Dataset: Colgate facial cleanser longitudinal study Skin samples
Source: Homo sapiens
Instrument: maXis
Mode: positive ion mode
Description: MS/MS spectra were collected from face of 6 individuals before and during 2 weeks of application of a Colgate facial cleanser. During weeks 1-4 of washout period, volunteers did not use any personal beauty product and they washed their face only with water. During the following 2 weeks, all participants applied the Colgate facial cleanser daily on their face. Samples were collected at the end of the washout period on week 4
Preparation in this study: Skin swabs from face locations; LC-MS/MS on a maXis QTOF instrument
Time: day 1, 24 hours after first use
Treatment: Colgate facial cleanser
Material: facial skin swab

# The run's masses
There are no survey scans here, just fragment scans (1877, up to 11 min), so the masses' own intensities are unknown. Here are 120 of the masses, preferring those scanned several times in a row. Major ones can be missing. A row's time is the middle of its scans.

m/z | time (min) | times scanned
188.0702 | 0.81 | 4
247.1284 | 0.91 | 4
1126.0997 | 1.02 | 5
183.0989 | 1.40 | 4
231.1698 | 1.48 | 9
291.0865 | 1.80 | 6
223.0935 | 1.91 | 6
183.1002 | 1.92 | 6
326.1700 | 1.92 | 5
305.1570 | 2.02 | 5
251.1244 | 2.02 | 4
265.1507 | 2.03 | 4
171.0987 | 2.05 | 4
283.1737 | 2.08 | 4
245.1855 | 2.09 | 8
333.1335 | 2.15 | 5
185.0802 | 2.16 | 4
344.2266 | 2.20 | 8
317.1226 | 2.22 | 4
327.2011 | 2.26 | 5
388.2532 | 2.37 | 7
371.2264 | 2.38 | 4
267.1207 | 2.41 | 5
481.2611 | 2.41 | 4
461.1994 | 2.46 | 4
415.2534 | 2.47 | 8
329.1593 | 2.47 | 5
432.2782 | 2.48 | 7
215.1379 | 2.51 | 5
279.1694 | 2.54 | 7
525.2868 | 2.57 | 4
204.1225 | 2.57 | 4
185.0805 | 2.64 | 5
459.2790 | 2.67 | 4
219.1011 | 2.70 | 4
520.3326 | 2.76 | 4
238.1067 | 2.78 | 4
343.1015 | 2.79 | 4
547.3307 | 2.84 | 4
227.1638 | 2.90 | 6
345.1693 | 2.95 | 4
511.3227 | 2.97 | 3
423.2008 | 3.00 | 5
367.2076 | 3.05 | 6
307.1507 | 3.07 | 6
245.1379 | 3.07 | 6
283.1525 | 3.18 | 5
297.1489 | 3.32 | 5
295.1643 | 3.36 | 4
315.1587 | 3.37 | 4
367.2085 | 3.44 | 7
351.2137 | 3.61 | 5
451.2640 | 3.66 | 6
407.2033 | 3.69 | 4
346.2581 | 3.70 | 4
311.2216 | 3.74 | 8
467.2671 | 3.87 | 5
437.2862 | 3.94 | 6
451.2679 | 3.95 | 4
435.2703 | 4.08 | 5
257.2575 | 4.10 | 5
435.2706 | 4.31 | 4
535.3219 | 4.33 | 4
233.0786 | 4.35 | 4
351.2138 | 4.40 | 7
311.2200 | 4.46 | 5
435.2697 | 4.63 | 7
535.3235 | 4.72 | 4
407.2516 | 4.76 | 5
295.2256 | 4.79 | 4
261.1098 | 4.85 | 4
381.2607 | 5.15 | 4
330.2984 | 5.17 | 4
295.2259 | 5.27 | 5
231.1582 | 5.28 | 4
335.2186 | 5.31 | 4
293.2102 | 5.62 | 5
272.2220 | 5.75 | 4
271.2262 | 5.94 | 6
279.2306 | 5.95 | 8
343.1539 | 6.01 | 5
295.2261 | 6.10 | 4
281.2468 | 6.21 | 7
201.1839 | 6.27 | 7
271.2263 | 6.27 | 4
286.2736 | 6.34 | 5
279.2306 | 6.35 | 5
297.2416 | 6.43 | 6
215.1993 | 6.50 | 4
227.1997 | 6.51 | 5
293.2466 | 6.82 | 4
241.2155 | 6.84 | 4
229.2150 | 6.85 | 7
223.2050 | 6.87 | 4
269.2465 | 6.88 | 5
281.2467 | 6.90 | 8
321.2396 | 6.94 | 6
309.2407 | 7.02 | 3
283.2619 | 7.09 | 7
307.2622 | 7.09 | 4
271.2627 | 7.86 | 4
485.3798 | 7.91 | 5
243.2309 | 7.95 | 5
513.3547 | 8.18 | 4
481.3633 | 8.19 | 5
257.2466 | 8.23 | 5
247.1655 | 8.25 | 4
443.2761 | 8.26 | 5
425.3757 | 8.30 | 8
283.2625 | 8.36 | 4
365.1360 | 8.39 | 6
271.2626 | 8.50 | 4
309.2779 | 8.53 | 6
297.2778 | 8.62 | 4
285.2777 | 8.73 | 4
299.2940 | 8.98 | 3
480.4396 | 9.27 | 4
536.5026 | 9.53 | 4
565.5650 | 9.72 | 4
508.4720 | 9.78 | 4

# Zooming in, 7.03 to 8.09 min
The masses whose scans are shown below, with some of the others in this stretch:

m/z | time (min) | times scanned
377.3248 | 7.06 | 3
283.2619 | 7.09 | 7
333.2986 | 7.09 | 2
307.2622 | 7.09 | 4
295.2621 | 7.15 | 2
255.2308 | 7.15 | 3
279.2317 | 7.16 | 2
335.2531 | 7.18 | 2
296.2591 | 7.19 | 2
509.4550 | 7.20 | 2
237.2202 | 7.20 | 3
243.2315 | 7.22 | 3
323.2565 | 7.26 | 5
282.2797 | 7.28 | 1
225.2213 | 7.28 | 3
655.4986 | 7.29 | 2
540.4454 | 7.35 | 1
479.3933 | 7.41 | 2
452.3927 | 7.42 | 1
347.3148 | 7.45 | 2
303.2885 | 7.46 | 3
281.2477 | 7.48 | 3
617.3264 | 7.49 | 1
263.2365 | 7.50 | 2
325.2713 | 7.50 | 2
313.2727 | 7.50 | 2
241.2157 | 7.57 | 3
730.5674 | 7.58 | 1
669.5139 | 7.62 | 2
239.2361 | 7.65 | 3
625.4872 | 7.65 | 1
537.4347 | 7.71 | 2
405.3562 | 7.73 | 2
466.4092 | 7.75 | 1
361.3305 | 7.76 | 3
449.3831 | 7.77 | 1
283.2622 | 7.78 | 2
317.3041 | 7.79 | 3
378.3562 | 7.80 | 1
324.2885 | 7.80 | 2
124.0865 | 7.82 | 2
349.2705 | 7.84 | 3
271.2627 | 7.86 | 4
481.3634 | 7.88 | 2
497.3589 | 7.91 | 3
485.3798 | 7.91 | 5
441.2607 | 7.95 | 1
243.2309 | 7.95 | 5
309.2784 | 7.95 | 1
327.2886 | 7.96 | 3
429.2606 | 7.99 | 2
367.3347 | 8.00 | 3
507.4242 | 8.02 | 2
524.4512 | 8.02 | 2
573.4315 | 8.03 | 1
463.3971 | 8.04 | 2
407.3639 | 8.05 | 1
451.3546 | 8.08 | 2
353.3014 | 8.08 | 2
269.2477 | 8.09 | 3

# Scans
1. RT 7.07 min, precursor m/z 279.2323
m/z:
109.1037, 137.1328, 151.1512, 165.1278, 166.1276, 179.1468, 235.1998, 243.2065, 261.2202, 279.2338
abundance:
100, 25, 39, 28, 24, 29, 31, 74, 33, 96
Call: The ion is C18H31O2+. Some main peaks are unassigned, so the spectrum may be mixed.

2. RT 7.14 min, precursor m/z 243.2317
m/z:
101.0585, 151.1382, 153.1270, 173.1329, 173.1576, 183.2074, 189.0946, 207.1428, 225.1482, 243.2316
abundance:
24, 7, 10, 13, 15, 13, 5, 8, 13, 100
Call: The ion is C15H31O2+. This scan alone may not settle the call.

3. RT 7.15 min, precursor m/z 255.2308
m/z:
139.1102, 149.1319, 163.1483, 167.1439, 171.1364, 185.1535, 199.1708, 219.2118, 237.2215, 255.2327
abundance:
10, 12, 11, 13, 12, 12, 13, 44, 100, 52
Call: The ion is C16H31O2+. Estimated probability 1.00.
Peak formulas, by exact mass:
  255.2327 C16H31O2+ (precursor)
  237.2215 C16H29O+
  219.2118 C16H27+
  185.1535 C11H21O2+
  171.1364 C10H19O2+
  167.1439 C11H19O+

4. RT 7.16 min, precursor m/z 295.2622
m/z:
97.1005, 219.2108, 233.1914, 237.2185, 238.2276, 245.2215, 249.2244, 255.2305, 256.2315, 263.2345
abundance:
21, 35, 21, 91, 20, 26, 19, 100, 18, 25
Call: The ion is C19H35O2+. This scan alone may not settle the call.

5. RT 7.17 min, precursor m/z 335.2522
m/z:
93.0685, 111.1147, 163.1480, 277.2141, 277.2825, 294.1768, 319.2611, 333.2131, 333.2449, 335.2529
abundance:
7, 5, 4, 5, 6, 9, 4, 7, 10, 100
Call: Best ion formula, uncertain: C19H36NaO3+. This ion alone may not settle the call.

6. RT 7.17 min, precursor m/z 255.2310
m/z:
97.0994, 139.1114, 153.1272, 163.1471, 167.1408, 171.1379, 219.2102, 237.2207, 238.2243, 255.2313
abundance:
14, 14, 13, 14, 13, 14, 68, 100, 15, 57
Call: The ion is C16H31O2+. Estimated probability 1.00.
Peak formulas, by exact mass:
  255.2313 C16H31O2+ (precursor)
  237.2207 C16H29O+
  219.2102 C16H27+
  171.1379 C10H19O2+
  153.1272 C10H17O+
  139.1114 C9H15O+

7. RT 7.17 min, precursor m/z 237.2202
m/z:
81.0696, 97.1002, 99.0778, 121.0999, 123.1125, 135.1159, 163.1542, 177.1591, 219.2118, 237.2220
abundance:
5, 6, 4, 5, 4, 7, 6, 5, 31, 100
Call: The ion is C16H29O+. May be an in-source fragment. Estimated probability 1.00.
Peak formulas, by exact mass:
  237.2220 C16H29O+ (precursor)
  219.2118 C16H27+
  135.1159 C10H15+
  121.0999 C9H13+
  97.1002 C7H13+
  81.0696 C6H9+

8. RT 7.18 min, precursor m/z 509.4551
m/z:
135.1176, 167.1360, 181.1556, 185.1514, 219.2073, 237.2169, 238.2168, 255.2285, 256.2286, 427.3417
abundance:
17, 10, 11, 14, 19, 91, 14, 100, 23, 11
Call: The ion is C32H61O4+. This ion alone may not settle the call. Some main peaks are unassigned, so the spectrum may be mixed.

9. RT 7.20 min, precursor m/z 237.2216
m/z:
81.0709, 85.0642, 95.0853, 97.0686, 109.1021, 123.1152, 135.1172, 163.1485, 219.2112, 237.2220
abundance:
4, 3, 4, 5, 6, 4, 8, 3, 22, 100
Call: The ion is C16H29O+. Estimated probability 1.00.
Peak formulas, by exact mass:
  237.2220 C16H29O+ (precursor)
  219.2112 C16H27+
  163.1485 C12H19+
  135.1172 C10H15+
  109.1021 C8H13+
  95.0853 C7H11+
  85.0642 C5H9O+
  81.0709 C6H9+

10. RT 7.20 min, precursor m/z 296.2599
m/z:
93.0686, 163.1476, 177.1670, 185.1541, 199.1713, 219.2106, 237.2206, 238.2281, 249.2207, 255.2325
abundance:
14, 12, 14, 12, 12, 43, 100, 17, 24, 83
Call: Best ion formula, uncertain: C18H34NO2+. This scan alone may not settle the call. Estimated probability 0.87.
Peak formulas, by exact mass:
  255.2325 C16H31O2+
  249.2207 C17H29O+
  237.2206 C16H29O+
  219.2106 C16H27+
  185.1541 C11H21O2+
  163.1476 C12H19+
  93.0686 C7H9+

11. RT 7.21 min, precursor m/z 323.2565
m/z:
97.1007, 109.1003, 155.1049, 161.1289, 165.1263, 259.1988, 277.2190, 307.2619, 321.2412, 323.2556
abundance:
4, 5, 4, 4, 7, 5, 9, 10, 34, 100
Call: C20H35O3+; most likely C20H34O3 as [M+H]+. No structure assigned.

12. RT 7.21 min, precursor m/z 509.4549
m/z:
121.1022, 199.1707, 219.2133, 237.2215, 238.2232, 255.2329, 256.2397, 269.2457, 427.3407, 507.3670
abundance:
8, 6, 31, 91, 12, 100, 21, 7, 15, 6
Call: The ion is C32H61O4+. Estimated probability 1.00.
Peak formulas, by exact mass:
  269.2457 C17H33O2+
  255.2329 C16H31O2+
  237.2215 C16H29O+
  199.1707 C12H23O2+
  121.1022 C9H13+

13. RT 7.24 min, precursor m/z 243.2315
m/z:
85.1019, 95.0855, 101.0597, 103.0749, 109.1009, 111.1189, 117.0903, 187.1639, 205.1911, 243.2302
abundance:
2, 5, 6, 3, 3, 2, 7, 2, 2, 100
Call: C15H31O2+; most likely C15H30O2 as [M+H]+. No structure assigned. Estimated probability 0.79. Likely class: Fatty Acyls.
Peak formulas, by exact mass:
  243.2302 C15H31O2+ (precursor)
  117.0903 C6H13O2+
  109.1009 C8H13+
  103.0749 C5H11O2+
  101.0597 C5H9O2+
  95.0855 C7H11+
  85.1019 C6H13+
Ranked candidates for C15H30O2 [M+H]+:
  Methyl tetradecanoate, CCCCCCCCCCCCCC(=O)OC 49%
  something else 51%

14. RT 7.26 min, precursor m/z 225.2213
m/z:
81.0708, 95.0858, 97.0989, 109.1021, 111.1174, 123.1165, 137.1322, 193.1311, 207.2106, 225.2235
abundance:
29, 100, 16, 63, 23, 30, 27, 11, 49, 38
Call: The ion is C15H29O+. Estimated probability 1.00.
Peak formulas, by exact mass:
  225.2235 C15H29O+ (precursor)
  207.2106 C15H27+
  137.1322 C10H17+
  123.1165 C9H15+
  111.1174 C8H15+
  109.1021 C8H13+
  95.0858 C7H11+
  81.0708 C6H9+

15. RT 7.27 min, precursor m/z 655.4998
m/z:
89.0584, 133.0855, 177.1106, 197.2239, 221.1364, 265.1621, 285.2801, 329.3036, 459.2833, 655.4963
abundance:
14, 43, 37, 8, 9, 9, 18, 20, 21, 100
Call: C34H71O11+; most likely C34H70O11 as [M+H]+. No structure assigned. Estimated probability 0.94. Likely class: Organooxygen compounds.
Peak formulas, by exact mass:
  655.4963 C34H71O11+ (precursor)
  459.2833 C20H43O11+
  329.3036 C20H41O3+
  285.2801 C18H37O2+
  265.1621 C12H25O6+
  221.1364 C10H21O5+
  177.1106 C8H17O4+
  133.0855 C6H13O3+
  89.0584 C4H9O2+
Ranked candidates for C34H70O11 [M+H]+:
  CCCCCCCCCCCCCCOCCOCCOCCOCCOCCOCCOCCOCCOCCOCCO 47%
  something else 53%

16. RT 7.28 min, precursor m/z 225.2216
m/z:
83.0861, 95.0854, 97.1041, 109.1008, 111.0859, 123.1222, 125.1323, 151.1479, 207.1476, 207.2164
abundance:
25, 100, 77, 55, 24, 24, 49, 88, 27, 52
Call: C15H29O+; most likely C15H28O as [M+H]+. No structure assigned. Estimated probability 0.72.
Peak formulas, by exact mass:
  151.1479 C11H19+
  125.1323 C9H17+
  109.1008 C8H13+
  95.0854 C7H11+
  83.0861 C6H11+
Ranked candidates for C15H28O [M+H]+:
  CC(C)C1CCC2(C)CCCC(C)(O)C2C1 14%
  something else 86%

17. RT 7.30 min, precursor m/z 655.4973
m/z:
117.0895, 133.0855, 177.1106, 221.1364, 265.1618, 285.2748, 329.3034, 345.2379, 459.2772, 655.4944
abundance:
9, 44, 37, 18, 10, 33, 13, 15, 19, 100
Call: C34H71O11+; most likely C34H70O11 as [M+H]+. No structure assigned. Estimated probability 0.96.
Peak formulas, by exact mass:
  655.4944 C34H71O11+ (precursor)
  459.2772 C20H43O11+
  329.3034 C20H41O3+
  221.1364 C10H21O5+
  177.1106 C8H17O4+
  133.0855 C6H13O3+
Ranked candidates for C34H70O11 [M+H]+:
  CCCCCCCCCCCCCCOCCOCCOCCOCCOCCOCCOCCOCCOCCOCCO 26%
  something else 74%

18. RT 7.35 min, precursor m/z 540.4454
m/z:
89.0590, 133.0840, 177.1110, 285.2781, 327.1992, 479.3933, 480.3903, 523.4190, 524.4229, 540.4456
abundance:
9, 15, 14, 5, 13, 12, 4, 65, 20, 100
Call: C28H62NO8+; most likely C28H58O8 as [M+NH4]+. No structure assigned. Estimated probability 0.91. Likely class: Organooxygen compounds.
Peak formulas, by exact mass:
  540.4456 C28H62NO8+ (precursor)
  523.4190 C28H59O8+
  480.3903 C25H54NO7+
  479.3933 C26H55O7+
  327.1992 C14H31O8+
  285.2781 C18H37O2+
Ranked candidates for C28H58O8 [M+NH4]+:
  CCCCCCCCCCCCCCOCCOCCOCCOCCOCCOCCOCCO 46%
  something else 54%

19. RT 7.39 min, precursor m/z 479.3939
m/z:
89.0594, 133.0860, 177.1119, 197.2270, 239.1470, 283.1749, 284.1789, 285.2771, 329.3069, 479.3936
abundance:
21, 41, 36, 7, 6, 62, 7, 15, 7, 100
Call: C26H55O7+; most likely C26H54O7 as [M+H]+. No structure assigned. Estimated probability 0.98. Likely class: Organooxygen compounds.
Peak formulas, by exact mass:
  479.3936 C26H55O7+ (precursor)
  329.3069 C20H41O3+
  285.2771 C18H37O2+
  283.1749 C12H27O7+
  239.1470 C10H23O6+
  197.2270 C14H29+
Ranked candidates for C26H54O7 [M+H]+:
  3,6,9,12,15,18-Hexaoxadotriacontan-1-ol, CCCCCCCCCCCCCCOCCOCCOCCOCCOCCOCCO 47%
  something else 53%

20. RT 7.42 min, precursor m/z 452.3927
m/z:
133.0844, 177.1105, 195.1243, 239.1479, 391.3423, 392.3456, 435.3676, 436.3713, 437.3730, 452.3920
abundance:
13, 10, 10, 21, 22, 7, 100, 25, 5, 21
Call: The ion is C24H54NO6+. This ion alone may not settle the call. Estimated probability 0.92.
Peak formulas, by exact mass:
  435.3676 C24H51O6+
  391.3423 C22H47O5+
  239.1479 C10H23O6+

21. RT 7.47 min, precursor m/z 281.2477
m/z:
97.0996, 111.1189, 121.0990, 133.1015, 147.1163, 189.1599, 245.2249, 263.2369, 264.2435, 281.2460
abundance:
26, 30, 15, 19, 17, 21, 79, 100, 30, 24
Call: The ion is C18H33O2+. Estimated probability 1.00.
Peak formulas, by exact mass:
  281.2460 C18H33O2+ (precursor)
  263.2369 C18H31O+
  245.2249 C18H29+
  147.1163 C11H15+
  133.1015 C10H13+

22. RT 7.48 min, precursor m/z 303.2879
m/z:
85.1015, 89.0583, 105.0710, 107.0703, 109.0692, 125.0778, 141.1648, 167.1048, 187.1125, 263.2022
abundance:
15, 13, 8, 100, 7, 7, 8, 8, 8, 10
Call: C18H39O3+; most likely C18H38O3 as [M+H]+. No structure assigned. Estimated probability 0.92.
Peak formulas, by exact mass:
  141.1648 C10H21+
  107.0703 C4H11O3+
  85.1015 C6H13+
Ranked candidates for C18H38O3 [M+H]+:
  2-(2-tetradecoxyethoxy)ethanol, CCCCCCCCCCCCCCOCCOCCO 52%
  something else 48%

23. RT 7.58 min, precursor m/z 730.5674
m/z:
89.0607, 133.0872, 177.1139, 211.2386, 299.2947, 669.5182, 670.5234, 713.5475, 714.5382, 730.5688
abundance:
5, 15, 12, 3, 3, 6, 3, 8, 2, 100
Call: The ion is C37H80NO12+. Estimated probability 0.98. Likely class: Organooxygen compounds.
Peak formulas, by exact mass:
  730.5688 C37H80NO12+ (precursor)
  714.5382 C36H76NO12+
  669.5182 C35H73O11+
  299.2947 C19H39O2+
  89.0607 C4H9O2+

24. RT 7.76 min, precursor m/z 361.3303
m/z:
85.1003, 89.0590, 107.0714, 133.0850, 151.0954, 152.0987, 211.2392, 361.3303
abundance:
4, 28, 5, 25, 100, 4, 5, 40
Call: The ion is C21H45O4+. Estimated probability 1.00. Likely class: Organooxygen compounds.
Peak formulas, by exact mass:
  361.3303 C21H45O4+ (precursor)
  151.0954 C6H15O4+
  107.0714 C4H11O3+
  85.1003 C6H13+

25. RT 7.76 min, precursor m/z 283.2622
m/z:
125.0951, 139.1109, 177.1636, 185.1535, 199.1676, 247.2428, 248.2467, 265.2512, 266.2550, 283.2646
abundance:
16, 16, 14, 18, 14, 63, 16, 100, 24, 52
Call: The ion is C18H35O2+. Estimated probability 1.00.
Peak formulas, by exact mass:
  283.2646 C18H35O2+ (precursor)
  265.2512 C18H33O+
  247.2428 C18H31+
  199.1676 C12H23O2+
  185.1535 C11H21O2+
  139.1109 C9H15O+
  125.0951 C8H13O+

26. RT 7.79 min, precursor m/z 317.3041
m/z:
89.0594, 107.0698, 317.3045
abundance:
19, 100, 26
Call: C19H41O3+; most likely C19H40O3 as [M+H]+. No structure assigned. Estimated probability 0.98.
Peak formulas, by exact mass:
  317.3045 C19H41O3+ (precursor)
  107.0698 C4H11O3+
Ranked candidates for C19H40O3 [M+H]+:
  2-(2-pentadecoxyethoxy)ethanol, CCCCCCCCCCCCCCCOCCOCCO 50%
  2-[2-(3,7,11-trimethyldodecoxy)ethoxy]ethanol, CC(C)CCCC(C)CCCC(C)CCOCCOCCO 4%
  something else 46%

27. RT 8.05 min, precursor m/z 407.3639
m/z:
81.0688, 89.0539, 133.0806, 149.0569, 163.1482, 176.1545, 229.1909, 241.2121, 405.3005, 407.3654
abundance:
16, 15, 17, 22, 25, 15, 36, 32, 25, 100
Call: Best ion formula, uncertain: C30H47+. This scan alone may not settle the call.

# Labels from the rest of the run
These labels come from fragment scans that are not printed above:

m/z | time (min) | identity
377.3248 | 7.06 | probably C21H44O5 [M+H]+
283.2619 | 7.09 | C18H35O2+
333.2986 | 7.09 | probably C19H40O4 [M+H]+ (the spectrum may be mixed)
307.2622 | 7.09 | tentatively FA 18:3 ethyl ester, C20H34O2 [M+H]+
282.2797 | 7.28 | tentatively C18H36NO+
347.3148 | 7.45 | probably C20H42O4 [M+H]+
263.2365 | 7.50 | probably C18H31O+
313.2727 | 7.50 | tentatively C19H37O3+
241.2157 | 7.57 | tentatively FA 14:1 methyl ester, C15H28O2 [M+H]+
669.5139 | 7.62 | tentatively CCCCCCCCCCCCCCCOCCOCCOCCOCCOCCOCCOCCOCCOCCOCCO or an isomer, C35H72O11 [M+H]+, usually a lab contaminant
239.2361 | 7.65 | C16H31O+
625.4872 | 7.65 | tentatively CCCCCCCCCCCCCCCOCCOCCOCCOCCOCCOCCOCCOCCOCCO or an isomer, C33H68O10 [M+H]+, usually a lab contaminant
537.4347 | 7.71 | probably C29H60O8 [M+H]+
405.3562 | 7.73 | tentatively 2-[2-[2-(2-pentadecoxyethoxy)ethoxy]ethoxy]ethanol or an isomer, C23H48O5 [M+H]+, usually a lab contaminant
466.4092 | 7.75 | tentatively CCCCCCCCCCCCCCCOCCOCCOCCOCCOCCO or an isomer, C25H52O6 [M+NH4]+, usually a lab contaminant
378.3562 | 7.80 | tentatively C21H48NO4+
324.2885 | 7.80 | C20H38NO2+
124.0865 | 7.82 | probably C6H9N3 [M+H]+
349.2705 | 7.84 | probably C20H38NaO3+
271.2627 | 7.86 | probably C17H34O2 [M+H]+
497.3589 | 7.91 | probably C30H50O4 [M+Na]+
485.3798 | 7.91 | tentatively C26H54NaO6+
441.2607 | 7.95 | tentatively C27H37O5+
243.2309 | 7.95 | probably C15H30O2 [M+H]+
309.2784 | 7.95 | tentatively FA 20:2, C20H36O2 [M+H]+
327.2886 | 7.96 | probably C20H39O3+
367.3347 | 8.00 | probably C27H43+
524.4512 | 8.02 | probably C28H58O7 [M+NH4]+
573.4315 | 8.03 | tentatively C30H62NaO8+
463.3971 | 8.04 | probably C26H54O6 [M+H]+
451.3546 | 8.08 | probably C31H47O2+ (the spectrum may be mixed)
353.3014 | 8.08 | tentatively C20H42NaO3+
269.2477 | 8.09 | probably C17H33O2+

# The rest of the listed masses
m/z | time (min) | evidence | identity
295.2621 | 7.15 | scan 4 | probably C19H35O2+
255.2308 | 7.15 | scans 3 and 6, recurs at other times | C16H31O2+ (perhaps background, or a peak's tail)
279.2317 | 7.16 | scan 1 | probably C18H31O2+ (the spectrum may be mixed)
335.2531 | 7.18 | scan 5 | tentatively C19H36NaO3+
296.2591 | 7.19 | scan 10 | tentatively C18H34NO2+
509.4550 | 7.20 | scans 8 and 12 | probably C32H61O4+ (the spectrum may be mixed)
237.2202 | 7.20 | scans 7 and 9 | C16H29O+
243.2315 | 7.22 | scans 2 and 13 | probably C15H30O2 [M+H]+
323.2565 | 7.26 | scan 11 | probably C20H34O3 [M+H]+
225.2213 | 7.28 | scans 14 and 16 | probably C15H28O [M+H]+
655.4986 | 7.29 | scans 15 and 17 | probably C34H70O11 [M+H]+
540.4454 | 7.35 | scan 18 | probably C28H58O8 [M+NH4]+
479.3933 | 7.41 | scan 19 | probably C26H54O7 [M+H]+
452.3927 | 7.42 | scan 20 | probably C24H54NO6+
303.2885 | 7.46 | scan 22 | probably C18H38O3 [M+H]+
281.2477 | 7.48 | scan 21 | C18H33O2+
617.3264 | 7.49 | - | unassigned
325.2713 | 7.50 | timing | probably [M+Na]+ of the molecule that gives 303.2885 (C18H38O3)
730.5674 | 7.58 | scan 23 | C37H80NO12+
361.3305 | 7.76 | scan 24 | C21H45O4+
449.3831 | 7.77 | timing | probably [M+H]+ of the molecule that gives 466.4092 (tentatively CCCCCCCCCCCCCCCOCCOCCOCCOCCOCCO or an isomer), usually a lab contaminant
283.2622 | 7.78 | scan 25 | C18H35O2+
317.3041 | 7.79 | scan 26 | probably C19H40O3 [M+H]+
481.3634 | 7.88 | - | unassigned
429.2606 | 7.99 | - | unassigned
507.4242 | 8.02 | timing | probably [M+H]+ of the molecule that gives 524.4512 (C28H58O7)
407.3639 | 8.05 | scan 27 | tentatively C30H47+

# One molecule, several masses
- At 7.46 min, 2 masses probably come from one molecule, C18H38O3: 303.2885 [M+H]+ and 325.2713 [M+Na]+.
- At 7.75 min, 2 masses probably come from one molecule, tentatively CCCCCCCCCCCCCCCOCCOCCOCCOCCOCCO or an isomer (C25H52O6), usually a lab contaminant: 466.4092 [M+NH4]+ and 449.3831 [M+H]+.
- At 8.02 min, 2 masses probably come from one molecule, C28H58O7: 524.4512 [M+NH4]+ and 507.4242 [M+H]+.